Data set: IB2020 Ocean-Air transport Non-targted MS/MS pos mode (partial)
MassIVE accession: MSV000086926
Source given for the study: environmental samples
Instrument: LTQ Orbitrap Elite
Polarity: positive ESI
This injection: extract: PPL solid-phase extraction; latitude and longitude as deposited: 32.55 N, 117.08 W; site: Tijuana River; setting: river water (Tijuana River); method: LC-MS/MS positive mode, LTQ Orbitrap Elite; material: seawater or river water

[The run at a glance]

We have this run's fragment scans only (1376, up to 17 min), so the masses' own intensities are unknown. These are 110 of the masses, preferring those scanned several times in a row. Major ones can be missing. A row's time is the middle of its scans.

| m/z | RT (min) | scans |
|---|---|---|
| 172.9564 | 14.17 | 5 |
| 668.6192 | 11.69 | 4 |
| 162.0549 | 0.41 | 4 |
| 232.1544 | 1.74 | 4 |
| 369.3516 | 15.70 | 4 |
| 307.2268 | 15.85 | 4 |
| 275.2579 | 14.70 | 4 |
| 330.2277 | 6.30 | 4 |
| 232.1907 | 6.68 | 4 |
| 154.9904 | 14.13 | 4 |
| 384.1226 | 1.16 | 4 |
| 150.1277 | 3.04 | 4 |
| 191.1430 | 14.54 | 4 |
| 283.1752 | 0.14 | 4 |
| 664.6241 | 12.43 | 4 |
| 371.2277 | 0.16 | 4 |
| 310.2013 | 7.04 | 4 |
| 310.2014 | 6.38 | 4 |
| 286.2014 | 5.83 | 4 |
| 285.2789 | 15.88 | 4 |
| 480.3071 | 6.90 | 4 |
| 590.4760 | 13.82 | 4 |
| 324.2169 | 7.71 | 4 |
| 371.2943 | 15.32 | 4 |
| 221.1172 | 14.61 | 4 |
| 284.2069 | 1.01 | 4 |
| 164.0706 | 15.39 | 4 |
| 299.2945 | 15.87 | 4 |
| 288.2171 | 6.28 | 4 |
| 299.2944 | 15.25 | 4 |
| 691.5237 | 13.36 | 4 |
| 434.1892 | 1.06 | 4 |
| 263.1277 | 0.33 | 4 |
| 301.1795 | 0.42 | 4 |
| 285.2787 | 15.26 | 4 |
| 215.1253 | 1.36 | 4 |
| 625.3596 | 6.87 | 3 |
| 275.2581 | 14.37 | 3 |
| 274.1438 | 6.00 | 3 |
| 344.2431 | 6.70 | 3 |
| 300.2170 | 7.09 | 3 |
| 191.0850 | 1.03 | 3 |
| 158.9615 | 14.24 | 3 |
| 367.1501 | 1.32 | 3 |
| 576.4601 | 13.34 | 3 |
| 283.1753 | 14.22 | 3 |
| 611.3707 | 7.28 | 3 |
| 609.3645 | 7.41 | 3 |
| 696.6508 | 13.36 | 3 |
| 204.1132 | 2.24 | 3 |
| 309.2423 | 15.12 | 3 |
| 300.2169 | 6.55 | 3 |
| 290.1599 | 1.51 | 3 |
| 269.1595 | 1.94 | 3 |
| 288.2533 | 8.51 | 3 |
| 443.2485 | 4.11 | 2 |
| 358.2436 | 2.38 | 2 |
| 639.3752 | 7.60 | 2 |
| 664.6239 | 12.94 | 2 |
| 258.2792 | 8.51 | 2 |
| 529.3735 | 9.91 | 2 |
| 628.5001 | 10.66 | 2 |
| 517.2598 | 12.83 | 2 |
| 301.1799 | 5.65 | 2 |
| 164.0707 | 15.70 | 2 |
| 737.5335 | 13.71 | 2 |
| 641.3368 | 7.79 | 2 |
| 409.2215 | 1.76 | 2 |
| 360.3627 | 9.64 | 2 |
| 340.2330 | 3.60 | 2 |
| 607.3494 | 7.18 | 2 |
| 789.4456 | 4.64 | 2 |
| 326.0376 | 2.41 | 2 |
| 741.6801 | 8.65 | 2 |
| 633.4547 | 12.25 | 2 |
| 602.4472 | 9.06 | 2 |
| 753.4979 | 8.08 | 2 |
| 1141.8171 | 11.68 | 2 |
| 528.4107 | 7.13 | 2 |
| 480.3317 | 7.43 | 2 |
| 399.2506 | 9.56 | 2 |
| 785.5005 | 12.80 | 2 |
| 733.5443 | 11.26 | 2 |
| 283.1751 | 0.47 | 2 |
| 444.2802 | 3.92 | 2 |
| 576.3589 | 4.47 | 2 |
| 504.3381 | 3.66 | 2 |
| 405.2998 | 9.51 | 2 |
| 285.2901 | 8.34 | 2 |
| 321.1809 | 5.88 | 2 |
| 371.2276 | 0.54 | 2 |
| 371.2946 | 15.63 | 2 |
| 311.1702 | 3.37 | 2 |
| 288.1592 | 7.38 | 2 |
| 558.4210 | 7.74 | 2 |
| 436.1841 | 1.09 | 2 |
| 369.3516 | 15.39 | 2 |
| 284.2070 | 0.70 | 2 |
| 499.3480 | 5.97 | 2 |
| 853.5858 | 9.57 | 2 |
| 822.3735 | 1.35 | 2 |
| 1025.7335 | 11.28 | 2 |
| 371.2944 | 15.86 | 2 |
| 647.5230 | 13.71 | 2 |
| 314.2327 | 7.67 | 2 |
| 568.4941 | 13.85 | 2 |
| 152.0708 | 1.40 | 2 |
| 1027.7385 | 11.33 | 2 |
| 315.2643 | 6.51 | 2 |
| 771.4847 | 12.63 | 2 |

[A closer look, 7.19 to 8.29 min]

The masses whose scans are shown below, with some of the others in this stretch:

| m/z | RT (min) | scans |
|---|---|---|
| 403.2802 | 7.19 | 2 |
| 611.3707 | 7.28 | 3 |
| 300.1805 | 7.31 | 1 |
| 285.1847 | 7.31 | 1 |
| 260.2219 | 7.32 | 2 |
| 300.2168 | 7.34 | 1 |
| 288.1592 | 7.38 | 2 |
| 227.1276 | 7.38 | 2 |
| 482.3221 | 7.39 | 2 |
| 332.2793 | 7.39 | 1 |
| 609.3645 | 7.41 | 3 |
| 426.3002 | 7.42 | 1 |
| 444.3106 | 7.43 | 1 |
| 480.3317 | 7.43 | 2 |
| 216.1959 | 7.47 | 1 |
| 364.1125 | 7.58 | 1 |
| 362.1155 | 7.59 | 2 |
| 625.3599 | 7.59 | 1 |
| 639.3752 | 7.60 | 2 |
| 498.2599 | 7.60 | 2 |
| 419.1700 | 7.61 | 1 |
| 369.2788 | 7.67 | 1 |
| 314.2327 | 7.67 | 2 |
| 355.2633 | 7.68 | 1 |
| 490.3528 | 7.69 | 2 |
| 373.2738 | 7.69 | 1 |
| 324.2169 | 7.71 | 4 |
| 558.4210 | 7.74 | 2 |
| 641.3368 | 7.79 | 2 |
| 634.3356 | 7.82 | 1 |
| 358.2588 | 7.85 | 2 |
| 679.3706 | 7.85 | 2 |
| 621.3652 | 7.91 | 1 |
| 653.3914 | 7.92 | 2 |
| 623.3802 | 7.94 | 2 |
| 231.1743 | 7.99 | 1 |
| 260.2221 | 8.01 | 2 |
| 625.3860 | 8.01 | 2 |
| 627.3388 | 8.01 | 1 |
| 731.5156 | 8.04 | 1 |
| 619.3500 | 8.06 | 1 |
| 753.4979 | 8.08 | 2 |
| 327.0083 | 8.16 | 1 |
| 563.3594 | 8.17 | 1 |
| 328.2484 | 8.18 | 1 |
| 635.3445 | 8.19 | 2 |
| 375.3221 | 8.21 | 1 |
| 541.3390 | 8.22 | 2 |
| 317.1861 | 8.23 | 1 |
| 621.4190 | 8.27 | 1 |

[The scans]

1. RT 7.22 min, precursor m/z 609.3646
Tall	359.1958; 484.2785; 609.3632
Best ion formula, uncertain: C34H49N4O6+. A better scan would help confirm this.
Assigned peaks:
  m/z 359.1958 C20H27N2O4+
  m/z 484.2785 C27H38N3O5+
  m/z 609.3632 C34H49N4O6+ precursor
Possible structures for C34H48N4O6 [M+H]+ (probability):
  CCC1C(=O)NC(C(C)C2=NC(=Cc3[nH]c(CC4NC(=O)C(C)C4CC)c(C)c3CCC(=O)O)C(CCC(=O)O)=C2C)C1C, p=0.10
  other, p=0.90

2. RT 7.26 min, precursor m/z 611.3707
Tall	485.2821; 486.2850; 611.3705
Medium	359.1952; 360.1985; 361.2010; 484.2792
Best ion formula, uncertain: C35H56KO6+. This ion alone may not settle the call. Some main peaks are unassigned, so the spectrum may be mixed.

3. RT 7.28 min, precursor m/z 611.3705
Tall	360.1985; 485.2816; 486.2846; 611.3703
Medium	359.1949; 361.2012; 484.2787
Best ion formula, uncertain: C35H56KO6+. This ion alone may not settle the call. Some main peaks are unassigned, so the spectrum may be mixed.

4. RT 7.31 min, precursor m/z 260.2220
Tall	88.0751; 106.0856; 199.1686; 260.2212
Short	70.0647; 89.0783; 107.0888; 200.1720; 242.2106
Likely N,N-bis(2-hydroxyethyl)decanamide, CCCCCCCCCC(=O)N(CCO)CCO (C14H29NO3, [M+H]+). Class: Fatty Acyls.
Assigned peaks:
  m/z 70.0647 C4H8N+
  m/z 88.0751 C4H10NO+
  m/z 106.0856 C4H12NO2+ from *N(CCO)CCO
  m/z 199.1686 C12H23O2+ loss of C2H7NO
  m/z 242.2106 C14H28NO2+ loss of H2O
  m/z 260.2212 C14H30NO3+ precursor
Possible structures for C14H29NO3 [M+H]+ (probability):
  N,N-bis(2-hydroxyethyl)decanamide, CCCCCCCCCC(=O)N(CCO)CCO, p=0.77
  other, p=0.23

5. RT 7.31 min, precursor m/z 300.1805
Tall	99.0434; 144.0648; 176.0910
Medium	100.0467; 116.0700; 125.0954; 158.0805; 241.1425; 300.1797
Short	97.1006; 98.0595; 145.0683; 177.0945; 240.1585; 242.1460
Ion formula C15H26NO5+; adduct and structure open.
Assigned peaks:
  m/z 97.1006 C7H13+
  m/z 99.0434 C5H7O2+
  m/z 116.0700 C5H10NO2+
  m/z 125.0954 C8H13O+
  m/z 144.0648 C6H10NO3+
  m/z 158.0805 C7H12NO3+
  m/z 176.0910 C7H14NO4+
  m/z 240.1585 C13H22NO3+ loss of C2H4O2
  m/z 241.1425 C13H21O4+ loss of C2H5NO
  m/z 300.1797 C15H26NO5+ precursor

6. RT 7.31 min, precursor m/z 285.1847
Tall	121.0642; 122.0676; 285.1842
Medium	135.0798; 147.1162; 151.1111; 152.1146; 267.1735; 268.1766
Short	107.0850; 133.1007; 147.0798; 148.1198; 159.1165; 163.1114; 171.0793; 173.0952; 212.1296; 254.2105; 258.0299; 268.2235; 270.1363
Likely Androsta-1,4-Dien-3,17-Dione, CC12C=CC(=O)C=C1CCC1C2CCC2(C)C(=O)CCC12 (C19H24O2, [M+H]+). Class: Steroids and steroid derivatives.
Assigned peaks:
  m/z 121.0642 C8H9O+
  m/z 133.1007 C10H13+
  m/z 135.0798 C9H11O+
  m/z 147.1162 C11H15+
  m/z 151.1111 C10H15O+
  m/z 267.1735 C19H23O+ loss of H2O
  m/z 285.1842 C19H25O2+ precursor
Possible structures for C19H24O2 [M+H]+ (probability):
  Androsta-1,4-Dien-3,17-Dione, CC12C=CC(=O)C=C1CCC1C2CCC2(C)C(=O)CCC12, p=0.75
  CC12CCC3C(CCC4=CC(=O)C=CC43C)C1CC(=O)C2, p=0.10
  other, p=0.15

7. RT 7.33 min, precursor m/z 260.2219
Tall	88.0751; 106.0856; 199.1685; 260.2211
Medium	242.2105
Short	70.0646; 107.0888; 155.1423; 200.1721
Likely N,N-bis(2-hydroxyethyl)decanamide, CCCCCCCCCC(=O)N(CCO)CCO (C14H29NO3, [M+H]+). Class: Fatty Acyls.
Assigned peaks:
  m/z 88.0751 C4H10NO+
  m/z 106.0856 C4H12NO2+ from *N(CCO)CCO
  m/z 199.1685 C12H23O2+ loss of C2H7NO
  m/z 242.2105 C14H28NO2+ loss of H2O
  m/z 260.2211 C14H30NO3+ precursor
Possible structures for C14H29NO3 [M+H]+ (probability):
  N,N-bis(2-hydroxyethyl)decanamide, CCCCCCCCCC(=O)N(CCO)CCO, p=0.77
  other, p=0.23

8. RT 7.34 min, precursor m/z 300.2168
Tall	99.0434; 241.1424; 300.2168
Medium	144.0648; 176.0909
Ion formula C16H30NO4+; adduct and structure open. Class: Fatty Acyls.
Assigned peaks:
  m/z 99.0434 C5H7O2+
  m/z 144.0648 C6H10NO3+
  m/z 176.0909 C7H14NO4+
  m/z 241.1424 C13H21O4+ loss of C3H9N
  m/z 300.2168 C16H30NO4+ precursor
Possible structures for C16H30NO4 [M]+ (probability):
  [4-carboxy-3-[(E)-oct-2-enoyl]oxybutyl]-trimethylazanium, CCCCCC=CC(=O)OC(CC[N+](C)(C)C)CC(=O)O, p=0.24
  other, p=0.76

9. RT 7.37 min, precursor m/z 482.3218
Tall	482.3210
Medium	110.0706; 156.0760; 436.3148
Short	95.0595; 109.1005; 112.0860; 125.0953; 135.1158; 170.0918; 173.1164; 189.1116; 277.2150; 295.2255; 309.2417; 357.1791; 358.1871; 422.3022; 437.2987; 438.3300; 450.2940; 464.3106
Ion C25H44N3O6+, likely [M+H]+ of C25H43N3O6; structure open.
Assigned peaks:
  m/z 110.0706 C5H8N3+
  m/z 112.0860 C5H10N3+
  m/z 156.0760 C6H10N3O2+
  m/z 170.0918 C7H12N3O2+
  m/z 277.2150 C18H29O2+
  m/z 295.2255 C18H31O3+
  m/z 309.2417 C19H33O3+
  m/z 436.3148 C24H42N3O4+ loss of CH2O2
  m/z 437.2987 C24H41N2O5+ loss of CH3NO
  m/z 438.3300 C24H44N3O4+ loss of CO2
  m/z 464.3106 C25H42N3O5+ loss of H2O
  m/z 482.3210 C25H44N3O6+ precursor

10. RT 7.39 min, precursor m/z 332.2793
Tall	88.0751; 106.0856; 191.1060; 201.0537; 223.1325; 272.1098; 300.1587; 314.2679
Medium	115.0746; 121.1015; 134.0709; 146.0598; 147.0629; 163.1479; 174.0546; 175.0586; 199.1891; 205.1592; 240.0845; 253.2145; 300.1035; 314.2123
Ion formula C18H38NO4+; adduct and structure open.
Assigned peaks:
  m/z 88.0751 C4H10NO+
  m/z 106.0856 C4H12NO2+
  m/z 115.0746 C6H11O2+
  m/z 121.1015 C9H13+
  m/z 163.1479 C12H19+
  m/z 253.2145 C16H29O2+
  m/z 314.2679 C18H36NO3+ loss of H2O

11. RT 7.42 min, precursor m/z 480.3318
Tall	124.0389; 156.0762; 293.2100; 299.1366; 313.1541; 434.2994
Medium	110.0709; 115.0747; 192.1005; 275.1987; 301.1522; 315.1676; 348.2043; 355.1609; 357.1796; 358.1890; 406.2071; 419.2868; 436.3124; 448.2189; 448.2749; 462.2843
Ion formula C27H46NO6+; adduct and structure open. A better scan would help confirm this.

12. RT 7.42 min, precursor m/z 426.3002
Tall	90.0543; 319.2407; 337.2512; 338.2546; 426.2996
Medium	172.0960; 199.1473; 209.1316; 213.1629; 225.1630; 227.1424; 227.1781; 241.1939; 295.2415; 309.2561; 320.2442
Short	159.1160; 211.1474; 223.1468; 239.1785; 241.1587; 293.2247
Ion C27H40NO3+, likely [M+H-2H2O]+ of C27H43NO5; structure open. Class: Steroids and steroid derivatives.
Assigned peaks:
  m/z 90.0543 C3H8NO2+
  m/z 159.1160 C12H15+
  m/z 172.0960 C8H14NO3+
  m/z 199.1473 C15H19+
  m/z 209.1316 C16H17+
  m/z 211.1474 C16H19+
  m/z 213.1629 C16H21+
  m/z 225.1630 C17H21+
  m/z 227.1424 C16H19O+
  m/z 227.1781 C17H23+
  m/z 241.1939 C18H25+
  m/z 295.2415 C22H31+
  m/z 309.2561 C23H33+
  m/z 319.2407 C24H31+
  m/z 337.2512 C24H33O+ loss of C3H7NO2
  m/z 426.2996 C27H40NO3+ precursor

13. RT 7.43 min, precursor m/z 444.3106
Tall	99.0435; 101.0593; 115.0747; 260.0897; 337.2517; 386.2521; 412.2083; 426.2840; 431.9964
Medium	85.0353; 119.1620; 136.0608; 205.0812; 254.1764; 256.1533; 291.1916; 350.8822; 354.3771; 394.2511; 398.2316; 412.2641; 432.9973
Best ion formula, uncertain: C27H42NO4+. A better scan would help confirm this.

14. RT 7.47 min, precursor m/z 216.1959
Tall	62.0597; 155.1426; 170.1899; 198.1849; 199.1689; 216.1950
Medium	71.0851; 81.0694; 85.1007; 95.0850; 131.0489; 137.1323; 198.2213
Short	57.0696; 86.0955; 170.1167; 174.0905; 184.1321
Tentatively NAE 10:0, CCCCCCCCCC(=O)NCCO (C12H25NO2, [M+H]+). Class: Organonitrogen compounds.
Assigned peaks:
  m/z 57.0696 C4H9+
  m/z 62.0597 C2H8NO+
  m/z 71.0851 C5H11+
  m/z 81.0694 C6H9+
  m/z 85.1007 C6H13+
  m/z 95.0850 C7H11+
  m/z 137.1323 C10H17+
  m/z 155.1426 C10H19O+ loss of C2H7NO
  m/z 170.1899 C11H24N+ loss of CH2O2
  m/z 198.1849 C12H24NO+ loss of H2O
  m/z 199.1689 C12H23O2+ loss of NH3
  m/z 216.1950 C12H26NO2+ precursor
Possible structures for C12H25NO2 [M+H]+ (probability):
  NAE 10:0, CCCCCCCCCC(=O)NCCO, p=0.64
  1-(2-hydroxyethylamino)dec-1-en-2-ol, CCCCCCCCC(O)=CNCCO, p=0.03
  other, p=0.33

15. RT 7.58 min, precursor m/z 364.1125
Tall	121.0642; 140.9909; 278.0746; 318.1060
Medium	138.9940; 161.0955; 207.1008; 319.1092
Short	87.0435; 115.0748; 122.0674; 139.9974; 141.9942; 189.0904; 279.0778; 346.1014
Best ion formula, uncertain: C19H21ClNO4+. The selected precursor is its M+2 isotope peak.

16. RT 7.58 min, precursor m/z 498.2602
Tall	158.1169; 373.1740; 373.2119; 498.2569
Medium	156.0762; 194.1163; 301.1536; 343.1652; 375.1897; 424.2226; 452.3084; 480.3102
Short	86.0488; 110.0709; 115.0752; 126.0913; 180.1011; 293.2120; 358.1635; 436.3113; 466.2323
Ion C27H36N3O6+, likely [M+H]+ of C27H35N3O6; structure open.
Assigned peaks:
  m/z 156.0762 C6H10N3O2+
  m/z 158.1169 C8H16NO2+
  m/z 194.1163 C11H16NO2+
  m/z 301.1536 C17H21N2O3+
  m/z 373.1740 C20H25N2O5+
  m/z 375.1897 C20H27N2O5+
  m/z 498.2569 C27H36N3O6+ precursor

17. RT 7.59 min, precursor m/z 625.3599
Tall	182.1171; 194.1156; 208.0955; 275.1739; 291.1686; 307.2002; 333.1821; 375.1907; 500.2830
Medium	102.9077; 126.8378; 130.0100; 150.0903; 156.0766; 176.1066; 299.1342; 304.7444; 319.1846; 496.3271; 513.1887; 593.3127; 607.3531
Candidate ion formulas, none certain: C34H49N4O7+ 0.29. Small ions: 150.0903 C9H12NO+.

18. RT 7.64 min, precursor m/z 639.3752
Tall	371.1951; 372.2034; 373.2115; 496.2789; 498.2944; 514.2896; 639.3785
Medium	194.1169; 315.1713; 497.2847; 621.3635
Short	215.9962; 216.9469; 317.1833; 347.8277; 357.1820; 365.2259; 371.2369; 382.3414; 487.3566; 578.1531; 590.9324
Ion C35H51N4O7+, likely [M+H]+ of C35H50N4O7; structure open. Class: Tetrapyrroles and derivatives.
Assigned peaks:
  m/z 194.1169 C11H16NO2+
  m/z 371.1951 C21H27N2O4+
  m/z 372.2034 C21H28N2O4+•
  m/z 373.2115 C21H29N2O4+
  m/z 496.2789 C28H38N3O5+
  m/z 498.2944 C28H40N3O5+
  m/z 514.2896 C28H40N3O6+
  m/z 621.3635 C35H49N4O6+ loss of H2O
  m/z 639.3785 C35H51N4O7+ precursor

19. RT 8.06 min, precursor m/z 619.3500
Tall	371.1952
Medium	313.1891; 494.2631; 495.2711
Best ion formula, uncertain: C35H47N4O6+. This ion alone may not settle the call.
Assigned peaks:
  m/z 313.1891 C19H25N2O2+
  m/z 371.1952 C21H27N2O4+
  m/z 494.2631 C28H36N3O5+
  m/z 495.2711 C30H39O6+

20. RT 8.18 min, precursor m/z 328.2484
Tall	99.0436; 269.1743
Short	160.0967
Ion formula C18H34NO4+; adduct and structure open.
Assigned peaks:
  m/z 99.0436 C5H7O2+
  m/z 269.1743 C15H25O4+ loss of C3H9N

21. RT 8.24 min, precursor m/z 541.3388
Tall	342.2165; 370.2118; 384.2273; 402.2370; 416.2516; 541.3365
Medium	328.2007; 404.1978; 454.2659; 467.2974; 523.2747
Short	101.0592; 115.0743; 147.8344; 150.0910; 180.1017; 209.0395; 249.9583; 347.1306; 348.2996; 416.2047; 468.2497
Ion C30H45N4O5+, likely [M+H]+ of C30H44N4O5; structure open.
Assigned peaks:
  m/z 150.0910 C9H12NO+
  m/z 328.2007 C19H26N3O2+
  m/z 342.2165 C20H28N3O2+
  m/z 384.2273 C22H30N3O3+
  m/z 402.2370 C22H32N3O4+
  m/z 416.2516 C23H34N3O4+
  m/z 541.3365 C30H45N4O5+ precursor

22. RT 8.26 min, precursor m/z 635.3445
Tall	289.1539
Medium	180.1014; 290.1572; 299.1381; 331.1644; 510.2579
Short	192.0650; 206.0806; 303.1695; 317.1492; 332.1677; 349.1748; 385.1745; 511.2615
Ion C35H47N4O7+, likely [M+H]+ of C35H46N4O7; structure open. Class: Tetrapyrroles and derivatives.
Assigned peaks:
  m/z 180.1014 C10H14NO2+
  m/z 289.1539 C16H21N2O3+
  m/z 299.1381 C17H19N2O3+
  m/z 303.1695 C17H23N2O3+
  m/z 331.1644 C18H23N2O4+
  m/z 510.2579 C28H36N3O6+

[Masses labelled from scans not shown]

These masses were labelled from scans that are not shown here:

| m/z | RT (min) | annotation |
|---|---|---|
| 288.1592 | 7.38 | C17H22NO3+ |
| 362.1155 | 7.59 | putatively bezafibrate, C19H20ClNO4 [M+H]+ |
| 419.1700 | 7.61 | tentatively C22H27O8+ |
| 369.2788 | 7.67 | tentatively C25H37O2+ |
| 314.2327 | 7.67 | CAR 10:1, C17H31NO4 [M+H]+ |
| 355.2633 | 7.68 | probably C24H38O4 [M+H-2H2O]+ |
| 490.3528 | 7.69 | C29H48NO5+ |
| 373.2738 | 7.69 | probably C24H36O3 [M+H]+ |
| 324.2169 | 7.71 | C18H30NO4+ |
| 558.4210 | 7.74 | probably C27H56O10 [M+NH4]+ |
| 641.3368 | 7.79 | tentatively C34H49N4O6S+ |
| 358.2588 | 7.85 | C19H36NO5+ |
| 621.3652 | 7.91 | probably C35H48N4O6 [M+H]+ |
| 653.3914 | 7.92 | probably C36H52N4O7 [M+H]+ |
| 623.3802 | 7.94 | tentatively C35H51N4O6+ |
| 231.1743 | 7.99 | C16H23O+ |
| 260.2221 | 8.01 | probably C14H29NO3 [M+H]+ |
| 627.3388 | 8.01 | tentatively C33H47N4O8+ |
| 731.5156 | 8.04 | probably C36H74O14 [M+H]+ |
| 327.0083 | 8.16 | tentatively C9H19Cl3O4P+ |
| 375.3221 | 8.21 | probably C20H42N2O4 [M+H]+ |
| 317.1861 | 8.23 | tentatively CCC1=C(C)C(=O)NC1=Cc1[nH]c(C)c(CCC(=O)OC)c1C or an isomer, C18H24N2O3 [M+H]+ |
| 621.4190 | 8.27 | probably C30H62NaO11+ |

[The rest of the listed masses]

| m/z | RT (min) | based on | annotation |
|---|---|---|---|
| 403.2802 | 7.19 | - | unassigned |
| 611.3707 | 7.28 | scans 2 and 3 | tentatively C35H56KO6+ (the spectrum may be mixed) |
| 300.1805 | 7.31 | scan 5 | C15H26NO5+ |
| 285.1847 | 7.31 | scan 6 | likely Androsta-1,4-Dien-3,17-Dione, C19H24O2 [M+H]+ |
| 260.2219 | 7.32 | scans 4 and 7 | likely N,N-bis(2-hydroxyethyl)decanamide, C14H29NO3 [M+H]+, usually a lab contaminant |
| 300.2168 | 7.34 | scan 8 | C16H30NO4+ |
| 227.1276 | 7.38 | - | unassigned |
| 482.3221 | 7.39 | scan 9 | probably C25H43N3O6 [M+H]+ |
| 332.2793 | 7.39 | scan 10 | C18H38NO4+ |
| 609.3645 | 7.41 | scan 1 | tentatively C34H49N4O6+ |
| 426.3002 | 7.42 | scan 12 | probably C27H43NO5 [M+H-2H2O]+ |
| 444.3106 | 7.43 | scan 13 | tentatively C27H42NO4+ |
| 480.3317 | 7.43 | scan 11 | probably C27H46NO6+ |
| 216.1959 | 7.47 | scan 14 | tentatively NAE 10:0, C12H25NO2 [M+H]+ |
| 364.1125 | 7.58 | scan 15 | perhaps an isotope peak of C19H21ClNO4+ |
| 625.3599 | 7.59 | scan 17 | unassigned |
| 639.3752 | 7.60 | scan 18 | probably C35H50N4O7 [M+H]+ |
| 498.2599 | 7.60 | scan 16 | probably C27H35N3O6 [M+H]+ |
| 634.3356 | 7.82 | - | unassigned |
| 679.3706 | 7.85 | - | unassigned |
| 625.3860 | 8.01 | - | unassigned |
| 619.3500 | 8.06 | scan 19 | tentatively C35H47N4O6+ |
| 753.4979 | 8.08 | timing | probably [M+Na]+ of the molecule that gives 731.5156 (C36H74O14) |
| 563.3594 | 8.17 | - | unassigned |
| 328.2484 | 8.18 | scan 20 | C18H34NO4+ |
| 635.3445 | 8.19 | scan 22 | probably C35H46N4O7 [M+H]+ |
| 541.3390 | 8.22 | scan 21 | probably C30H44N4O5 [M+H]+ |

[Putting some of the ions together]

- At 8.04 min, 2 masses probably come from one molecule, C36H74O14: 731.5156 [M+H]+ and 753.4979 [M+Na]+.